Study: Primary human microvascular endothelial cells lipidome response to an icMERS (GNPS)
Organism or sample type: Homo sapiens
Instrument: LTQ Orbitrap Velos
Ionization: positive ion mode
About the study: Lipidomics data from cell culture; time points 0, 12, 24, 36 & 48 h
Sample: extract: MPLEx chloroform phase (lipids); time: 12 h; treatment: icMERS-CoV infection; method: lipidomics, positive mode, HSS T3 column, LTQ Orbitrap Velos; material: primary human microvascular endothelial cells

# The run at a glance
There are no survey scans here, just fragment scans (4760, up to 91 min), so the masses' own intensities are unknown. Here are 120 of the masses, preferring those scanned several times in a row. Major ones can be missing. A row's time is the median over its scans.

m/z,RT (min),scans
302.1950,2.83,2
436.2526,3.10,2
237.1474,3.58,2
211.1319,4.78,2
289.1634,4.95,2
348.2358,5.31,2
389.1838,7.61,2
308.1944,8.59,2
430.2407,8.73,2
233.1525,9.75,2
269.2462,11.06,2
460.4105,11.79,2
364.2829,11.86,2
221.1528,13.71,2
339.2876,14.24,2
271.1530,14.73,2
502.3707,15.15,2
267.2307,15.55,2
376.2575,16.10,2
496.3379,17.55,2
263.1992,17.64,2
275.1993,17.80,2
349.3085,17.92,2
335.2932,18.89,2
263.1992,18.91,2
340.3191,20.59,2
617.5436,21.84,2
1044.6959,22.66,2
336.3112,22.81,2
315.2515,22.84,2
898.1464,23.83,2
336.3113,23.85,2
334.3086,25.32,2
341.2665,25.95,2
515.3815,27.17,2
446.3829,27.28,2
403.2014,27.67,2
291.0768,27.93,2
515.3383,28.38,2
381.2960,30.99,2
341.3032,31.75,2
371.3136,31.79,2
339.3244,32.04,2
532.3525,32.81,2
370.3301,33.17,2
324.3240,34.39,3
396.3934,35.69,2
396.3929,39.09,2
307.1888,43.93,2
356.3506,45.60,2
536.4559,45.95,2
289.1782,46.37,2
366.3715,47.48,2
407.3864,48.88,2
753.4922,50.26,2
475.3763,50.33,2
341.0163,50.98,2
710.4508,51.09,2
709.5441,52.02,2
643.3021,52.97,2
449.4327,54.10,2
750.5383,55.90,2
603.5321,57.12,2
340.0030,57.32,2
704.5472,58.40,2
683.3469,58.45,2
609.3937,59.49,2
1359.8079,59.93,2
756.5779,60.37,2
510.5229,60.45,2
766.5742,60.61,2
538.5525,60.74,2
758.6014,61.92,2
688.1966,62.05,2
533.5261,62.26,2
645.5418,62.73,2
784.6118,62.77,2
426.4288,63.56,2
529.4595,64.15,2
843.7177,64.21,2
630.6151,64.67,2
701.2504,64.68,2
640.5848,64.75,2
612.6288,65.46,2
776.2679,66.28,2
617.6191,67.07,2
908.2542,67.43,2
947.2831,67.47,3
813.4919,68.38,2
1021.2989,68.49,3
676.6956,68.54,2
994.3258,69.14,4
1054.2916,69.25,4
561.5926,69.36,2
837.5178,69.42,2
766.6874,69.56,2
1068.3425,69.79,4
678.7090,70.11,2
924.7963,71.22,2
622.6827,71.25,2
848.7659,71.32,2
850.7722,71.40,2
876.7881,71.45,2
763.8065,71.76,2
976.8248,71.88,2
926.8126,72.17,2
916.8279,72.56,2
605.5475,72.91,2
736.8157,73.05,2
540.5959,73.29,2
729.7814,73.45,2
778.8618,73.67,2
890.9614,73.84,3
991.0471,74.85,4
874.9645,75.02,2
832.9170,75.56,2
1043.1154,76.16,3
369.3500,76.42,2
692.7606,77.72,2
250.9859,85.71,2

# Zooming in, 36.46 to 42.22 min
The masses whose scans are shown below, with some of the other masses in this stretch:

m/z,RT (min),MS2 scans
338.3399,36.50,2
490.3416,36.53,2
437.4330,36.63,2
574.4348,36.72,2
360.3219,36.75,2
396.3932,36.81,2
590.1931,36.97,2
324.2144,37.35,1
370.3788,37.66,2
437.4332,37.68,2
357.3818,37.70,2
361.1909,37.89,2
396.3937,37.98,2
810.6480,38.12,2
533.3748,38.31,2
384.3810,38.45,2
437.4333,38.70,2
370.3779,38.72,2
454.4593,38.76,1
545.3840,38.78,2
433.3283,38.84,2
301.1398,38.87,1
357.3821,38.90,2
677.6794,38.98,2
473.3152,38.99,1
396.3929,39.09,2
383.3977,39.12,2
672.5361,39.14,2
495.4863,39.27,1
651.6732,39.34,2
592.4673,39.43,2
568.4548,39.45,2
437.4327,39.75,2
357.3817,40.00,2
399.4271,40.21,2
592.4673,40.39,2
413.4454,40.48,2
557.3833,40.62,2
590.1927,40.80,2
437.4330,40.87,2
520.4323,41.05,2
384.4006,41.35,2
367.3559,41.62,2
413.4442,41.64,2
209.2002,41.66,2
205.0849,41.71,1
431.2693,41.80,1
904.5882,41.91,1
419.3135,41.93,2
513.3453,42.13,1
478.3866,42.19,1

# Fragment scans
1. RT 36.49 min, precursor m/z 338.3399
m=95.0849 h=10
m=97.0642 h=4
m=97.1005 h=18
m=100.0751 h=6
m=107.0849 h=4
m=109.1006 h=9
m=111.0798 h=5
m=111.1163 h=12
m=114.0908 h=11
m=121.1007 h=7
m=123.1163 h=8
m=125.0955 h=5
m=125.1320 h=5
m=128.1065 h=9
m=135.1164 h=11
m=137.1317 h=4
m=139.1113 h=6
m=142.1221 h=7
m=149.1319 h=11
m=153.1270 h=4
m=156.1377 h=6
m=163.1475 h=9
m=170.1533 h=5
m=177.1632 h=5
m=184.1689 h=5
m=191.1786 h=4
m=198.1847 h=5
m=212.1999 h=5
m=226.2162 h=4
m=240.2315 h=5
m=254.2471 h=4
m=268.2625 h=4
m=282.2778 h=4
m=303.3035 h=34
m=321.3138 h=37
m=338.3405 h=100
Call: Lipid FA 22:1 amide (C22H43NO, [M+H]+), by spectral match.
Fragment ions: m/z 97.1005 C7H13+; m/z 109.1006 C8H13+; m/z 111.1163 C8H15+; m/z 114.0908 C6H12NO+; m/z 121.1007 C9H13+; m/z 123.1163 C9H15+; m/z 125.1320 C9H17+; m/z 128.1065 C7H14NO+; m/z 135.1164 C10H15+; m/z 137.1317 C10H17+; m/z 139.1113 C9H15O+; m/z 142.1221 C8H16NO+; m/z 149.1319 C11H17+; m/z 153.1270 C10H17O+; m/z 156.1377 C9H18NO+; m/z 163.1475 C12H19+; m/z 170.1533 C10H20NO+; m/z 177.1632 C13H21+; m/z 184.1689 C11H22NO+; m/z 198.1847 C12H24NO+; m/z 212.1999 C13H26NO+; m/z 226.2162 C14H28NO+; m/z 240.2315 C15H30NO+ (C7H14 lost); m/z 254.2471 C16H32NO+ (C6H12 lost); m/z 268.2625 C17H34NO+ (C5H10 lost); m/z 282.2778 C18H36NO+ (C4H8 lost); m/z 303.3035 C22H39+ (H2O + NH3 lost); m/z 321.3138 C22H41O+ (NH3 lost); m/z 338.3405 precursor

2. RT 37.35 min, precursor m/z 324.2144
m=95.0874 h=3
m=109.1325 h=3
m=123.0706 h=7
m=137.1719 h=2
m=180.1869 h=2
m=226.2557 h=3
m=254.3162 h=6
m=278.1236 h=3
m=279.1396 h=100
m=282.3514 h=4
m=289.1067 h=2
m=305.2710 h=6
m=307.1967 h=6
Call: Ion formula probably C18H30NO4+. A better scan would help confirm this.

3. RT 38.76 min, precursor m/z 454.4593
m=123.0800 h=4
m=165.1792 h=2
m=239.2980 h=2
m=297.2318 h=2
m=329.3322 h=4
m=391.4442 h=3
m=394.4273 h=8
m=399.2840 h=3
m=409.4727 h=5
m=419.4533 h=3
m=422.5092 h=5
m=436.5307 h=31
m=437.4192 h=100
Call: Ion formula probably C29H60NO2+.

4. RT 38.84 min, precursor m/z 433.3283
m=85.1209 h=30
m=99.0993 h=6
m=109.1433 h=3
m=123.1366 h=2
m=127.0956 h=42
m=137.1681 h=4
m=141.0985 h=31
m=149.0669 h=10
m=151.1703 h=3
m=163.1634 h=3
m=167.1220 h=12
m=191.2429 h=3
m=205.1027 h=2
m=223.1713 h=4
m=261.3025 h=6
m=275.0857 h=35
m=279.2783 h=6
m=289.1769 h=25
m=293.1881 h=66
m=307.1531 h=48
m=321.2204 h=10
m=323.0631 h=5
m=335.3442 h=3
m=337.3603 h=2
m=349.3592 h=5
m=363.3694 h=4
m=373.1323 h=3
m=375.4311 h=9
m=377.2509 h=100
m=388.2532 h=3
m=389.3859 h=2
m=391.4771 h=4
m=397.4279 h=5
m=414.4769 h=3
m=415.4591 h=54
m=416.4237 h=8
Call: Ion formula probably C27H45O4+. A better scan would help confirm this. Much of the strong signal is not assigned to this ion.

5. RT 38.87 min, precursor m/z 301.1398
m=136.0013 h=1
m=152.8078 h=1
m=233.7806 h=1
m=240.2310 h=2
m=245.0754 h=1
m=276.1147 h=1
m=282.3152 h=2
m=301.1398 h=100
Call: Ion formula probably C16H22NaO4+. A better scan would help confirm this.

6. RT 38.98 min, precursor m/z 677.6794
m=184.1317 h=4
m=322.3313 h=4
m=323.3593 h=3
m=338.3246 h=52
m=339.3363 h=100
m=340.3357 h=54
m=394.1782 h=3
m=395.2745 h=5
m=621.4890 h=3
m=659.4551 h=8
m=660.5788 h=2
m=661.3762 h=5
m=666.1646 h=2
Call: Ion formula probably C44H87N2O2+. The selected precursor is its M+2 isotope peak.

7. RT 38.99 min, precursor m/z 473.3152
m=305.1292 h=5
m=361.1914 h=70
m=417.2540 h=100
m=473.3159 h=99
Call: C29H46O3P+; most likely C29H45O3P as [M+H]+. No structure assigned. Likely class: Benzene and substituted derivatives.
Fragment ions: m/z 305.1292 C17H22O3P+; m/z 361.1914 C21H30O3P+; m/z 417.2540 C25H38O3P+ (C4H8 lost); m/z 473.3159 precursor

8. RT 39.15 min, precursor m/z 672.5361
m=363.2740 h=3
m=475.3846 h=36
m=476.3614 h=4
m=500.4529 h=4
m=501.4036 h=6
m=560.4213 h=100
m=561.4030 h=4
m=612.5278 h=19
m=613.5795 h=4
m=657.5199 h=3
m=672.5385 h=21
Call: Ion formula probably C38H74NO8+. A better scan would help confirm this. Much of the strong signal is not assigned to this ion.

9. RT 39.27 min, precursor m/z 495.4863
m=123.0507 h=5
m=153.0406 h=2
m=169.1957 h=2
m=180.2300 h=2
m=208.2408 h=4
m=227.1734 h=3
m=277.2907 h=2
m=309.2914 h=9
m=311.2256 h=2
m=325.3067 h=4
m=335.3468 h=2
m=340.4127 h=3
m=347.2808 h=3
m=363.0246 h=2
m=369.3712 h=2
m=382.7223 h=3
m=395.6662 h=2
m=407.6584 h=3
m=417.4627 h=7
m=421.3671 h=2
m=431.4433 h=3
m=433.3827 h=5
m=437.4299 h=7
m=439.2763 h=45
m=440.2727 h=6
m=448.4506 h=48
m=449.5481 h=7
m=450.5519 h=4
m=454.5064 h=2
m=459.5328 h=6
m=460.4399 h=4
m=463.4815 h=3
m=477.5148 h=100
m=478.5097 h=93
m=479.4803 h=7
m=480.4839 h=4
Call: Ion formula C31H63N2O2+; adduct and structure open. A better scan would help confirm this. Much of the strong signal is not assigned to this ion.

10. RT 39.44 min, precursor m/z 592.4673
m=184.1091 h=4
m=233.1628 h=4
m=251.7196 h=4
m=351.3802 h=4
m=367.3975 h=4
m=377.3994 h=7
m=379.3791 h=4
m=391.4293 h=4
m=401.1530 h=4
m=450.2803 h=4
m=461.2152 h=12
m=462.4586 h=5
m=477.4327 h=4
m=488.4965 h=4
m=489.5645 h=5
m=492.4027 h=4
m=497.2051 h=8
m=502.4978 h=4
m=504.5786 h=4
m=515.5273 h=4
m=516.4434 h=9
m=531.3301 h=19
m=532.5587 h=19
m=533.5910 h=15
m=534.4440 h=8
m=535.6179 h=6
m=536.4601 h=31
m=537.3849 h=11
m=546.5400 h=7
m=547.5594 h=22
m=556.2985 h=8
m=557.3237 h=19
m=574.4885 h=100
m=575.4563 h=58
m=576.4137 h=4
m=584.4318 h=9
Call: Ion formula C32H67NO6P+; adduct and structure open. A better scan would help confirm this. Much of the strong signal is not assigned to this ion.

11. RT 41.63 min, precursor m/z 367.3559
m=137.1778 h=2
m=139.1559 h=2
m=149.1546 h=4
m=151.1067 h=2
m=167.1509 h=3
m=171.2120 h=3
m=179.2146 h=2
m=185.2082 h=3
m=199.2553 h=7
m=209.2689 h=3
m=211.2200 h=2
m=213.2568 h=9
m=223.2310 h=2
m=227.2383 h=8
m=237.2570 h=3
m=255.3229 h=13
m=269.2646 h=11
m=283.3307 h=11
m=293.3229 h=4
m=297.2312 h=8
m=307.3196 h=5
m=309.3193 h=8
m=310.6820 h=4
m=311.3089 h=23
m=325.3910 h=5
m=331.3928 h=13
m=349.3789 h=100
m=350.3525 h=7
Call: Ion formula probably C24H47O2+. Much of the strong signal is not assigned to this ion.

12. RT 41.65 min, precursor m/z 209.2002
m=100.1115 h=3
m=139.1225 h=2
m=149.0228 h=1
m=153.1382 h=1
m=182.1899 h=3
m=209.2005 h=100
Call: C13H25N2+; most likely C13H24N2 as [M+H]+. No structure assigned.
Fragment ions: m/z 100.1115 C6H14N+; m/z 139.1225 C8H15N2+ (C5H10 lost); m/z 153.1382 C9H17N2+ (C4H8 lost); m/z 182.1899 C12H24N+ (HCN lost); m/z 209.2005 precursor

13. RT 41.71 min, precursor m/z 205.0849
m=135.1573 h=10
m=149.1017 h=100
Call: Ion formula probably C12H13O3+. Much of the strong signal is not assigned to this ion.

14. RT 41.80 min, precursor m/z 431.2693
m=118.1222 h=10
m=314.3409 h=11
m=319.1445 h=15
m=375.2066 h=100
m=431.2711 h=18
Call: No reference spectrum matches. No formula scored well. Neutral losses: C4H8 to 375.2066. Fragments with one fitting formula: 118.1222 C6H16NO+.

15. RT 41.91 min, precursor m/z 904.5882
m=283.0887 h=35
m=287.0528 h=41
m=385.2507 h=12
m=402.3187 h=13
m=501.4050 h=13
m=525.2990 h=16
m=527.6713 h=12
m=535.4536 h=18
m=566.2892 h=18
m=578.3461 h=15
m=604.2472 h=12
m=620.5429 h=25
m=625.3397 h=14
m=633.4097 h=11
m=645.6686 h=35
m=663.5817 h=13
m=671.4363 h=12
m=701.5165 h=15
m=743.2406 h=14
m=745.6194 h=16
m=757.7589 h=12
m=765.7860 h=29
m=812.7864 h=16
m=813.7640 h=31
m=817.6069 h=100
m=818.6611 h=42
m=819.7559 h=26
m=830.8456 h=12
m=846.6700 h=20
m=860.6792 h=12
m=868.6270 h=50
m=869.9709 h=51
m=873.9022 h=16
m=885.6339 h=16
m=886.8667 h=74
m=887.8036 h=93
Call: Ion formula probably C47H87NO13P+. A better scan would help confirm this. Much of the strong signal is not assigned to this ion.

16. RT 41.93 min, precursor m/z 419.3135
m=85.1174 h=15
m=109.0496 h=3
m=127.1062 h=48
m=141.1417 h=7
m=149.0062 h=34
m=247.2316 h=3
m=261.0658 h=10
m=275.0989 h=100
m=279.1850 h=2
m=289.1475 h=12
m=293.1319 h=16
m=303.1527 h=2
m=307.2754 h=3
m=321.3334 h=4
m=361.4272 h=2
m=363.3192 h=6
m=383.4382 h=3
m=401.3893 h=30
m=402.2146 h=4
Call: Ion formula probably C26H43O4+. Much of the strong signal is not assigned to this ion.

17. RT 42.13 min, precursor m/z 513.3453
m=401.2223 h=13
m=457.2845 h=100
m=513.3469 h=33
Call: Ion formula probably C32H50O3P+.
Fragment ions: m/z 401.2223 C24H34O3P+; m/z 457.2845 C28H42O3P+ (C4H8 lost); m/z 513.3469 precursor
Ranked candidates for C32H49O3P [M+H]+: CC(C)COp1oc2c(C(C)(C)C)cc(C(C)(C)C)cc2c2cc(C(C)(C)C)cc(C(C)(C)C)c2o1 0.12; CCCCOp1oc2c(C(C)(C)C)cc(C(C)(C)C)cc2c2cc(C(C)(C)C)cc(C(C)(C)C)c2o1 (in silico) 0.08; CC(C)COp1oc2c(CC(C)C)cc(CC(C)C)cc2c2cc(CC(C)C)cc(CC(C)C)c2o1 0.04; none of these 0.76

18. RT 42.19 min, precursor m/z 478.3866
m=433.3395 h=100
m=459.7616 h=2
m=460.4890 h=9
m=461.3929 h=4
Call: Ion formula probably C29H52NO4+. A better scan would help confirm this.

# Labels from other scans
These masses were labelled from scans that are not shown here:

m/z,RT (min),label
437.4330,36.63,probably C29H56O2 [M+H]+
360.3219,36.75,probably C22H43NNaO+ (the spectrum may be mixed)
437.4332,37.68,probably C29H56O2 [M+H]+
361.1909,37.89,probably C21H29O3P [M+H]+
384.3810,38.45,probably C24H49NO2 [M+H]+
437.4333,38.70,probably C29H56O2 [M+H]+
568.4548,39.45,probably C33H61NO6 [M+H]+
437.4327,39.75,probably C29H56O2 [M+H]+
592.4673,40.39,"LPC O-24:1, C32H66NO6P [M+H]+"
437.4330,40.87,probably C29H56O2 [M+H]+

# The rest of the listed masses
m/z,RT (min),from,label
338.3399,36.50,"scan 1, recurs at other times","putatively FA 22:1 amide, C22H43NO [M+H]+, usually a lab contaminant (perhaps background, or a peak's tail)"
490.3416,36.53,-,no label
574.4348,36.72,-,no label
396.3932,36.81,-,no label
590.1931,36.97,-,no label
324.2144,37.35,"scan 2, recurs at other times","tentatively C18H30NO4+ (perhaps background, or a peak's tail)"
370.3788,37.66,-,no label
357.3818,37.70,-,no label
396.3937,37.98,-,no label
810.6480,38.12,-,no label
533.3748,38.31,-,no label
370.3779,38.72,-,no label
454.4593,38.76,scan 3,tentatively C29H60NO2+
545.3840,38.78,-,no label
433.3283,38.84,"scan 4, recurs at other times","tentatively C27H45O4+ (the spectrum may be mixed) (perhaps background, or a peak's tail)"
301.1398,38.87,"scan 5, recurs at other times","tentatively C16H22NaO4+ (perhaps background, or a peak's tail)"
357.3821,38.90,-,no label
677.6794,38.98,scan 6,perhaps an isotope peak of C44H87N2O2+
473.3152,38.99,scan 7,probably C29H45O3P [M+H]+
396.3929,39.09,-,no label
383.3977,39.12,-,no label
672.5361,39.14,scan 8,tentatively C38H74NO8+ (the spectrum may be mixed)
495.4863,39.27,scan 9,probably C31H63N2O2+ (the spectrum may be mixed)
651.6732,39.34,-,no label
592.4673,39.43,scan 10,probably C32H67NO6P+ (the spectrum may be mixed)
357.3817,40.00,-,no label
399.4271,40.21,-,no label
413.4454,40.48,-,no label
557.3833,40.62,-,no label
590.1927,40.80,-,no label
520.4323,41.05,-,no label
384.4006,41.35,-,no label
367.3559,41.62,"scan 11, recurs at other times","tentatively C24H47O2+ (the spectrum may be mixed) (perhaps background, or a peak's tail)"
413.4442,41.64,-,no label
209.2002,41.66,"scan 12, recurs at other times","probably C13H24N2 [M+H]+ (perhaps background, or a peak's tail)"
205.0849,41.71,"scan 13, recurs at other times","tentatively C12H13O3+ (the spectrum may be mixed) (perhaps background, or a peak's tail)"
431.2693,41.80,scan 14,no label
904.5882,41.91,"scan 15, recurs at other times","tentatively C47H87NO13P+ (the spectrum may be mixed) (perhaps background, or a peak's tail)"
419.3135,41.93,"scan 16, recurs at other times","tentatively C26H43O4+ (the spectrum may be mixed) (perhaps background, or a peak's tail)"
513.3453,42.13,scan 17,tentatively C32H50O3P+
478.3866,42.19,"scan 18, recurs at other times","tentatively C29H52NO4+ (perhaps background, or a peak's tail)"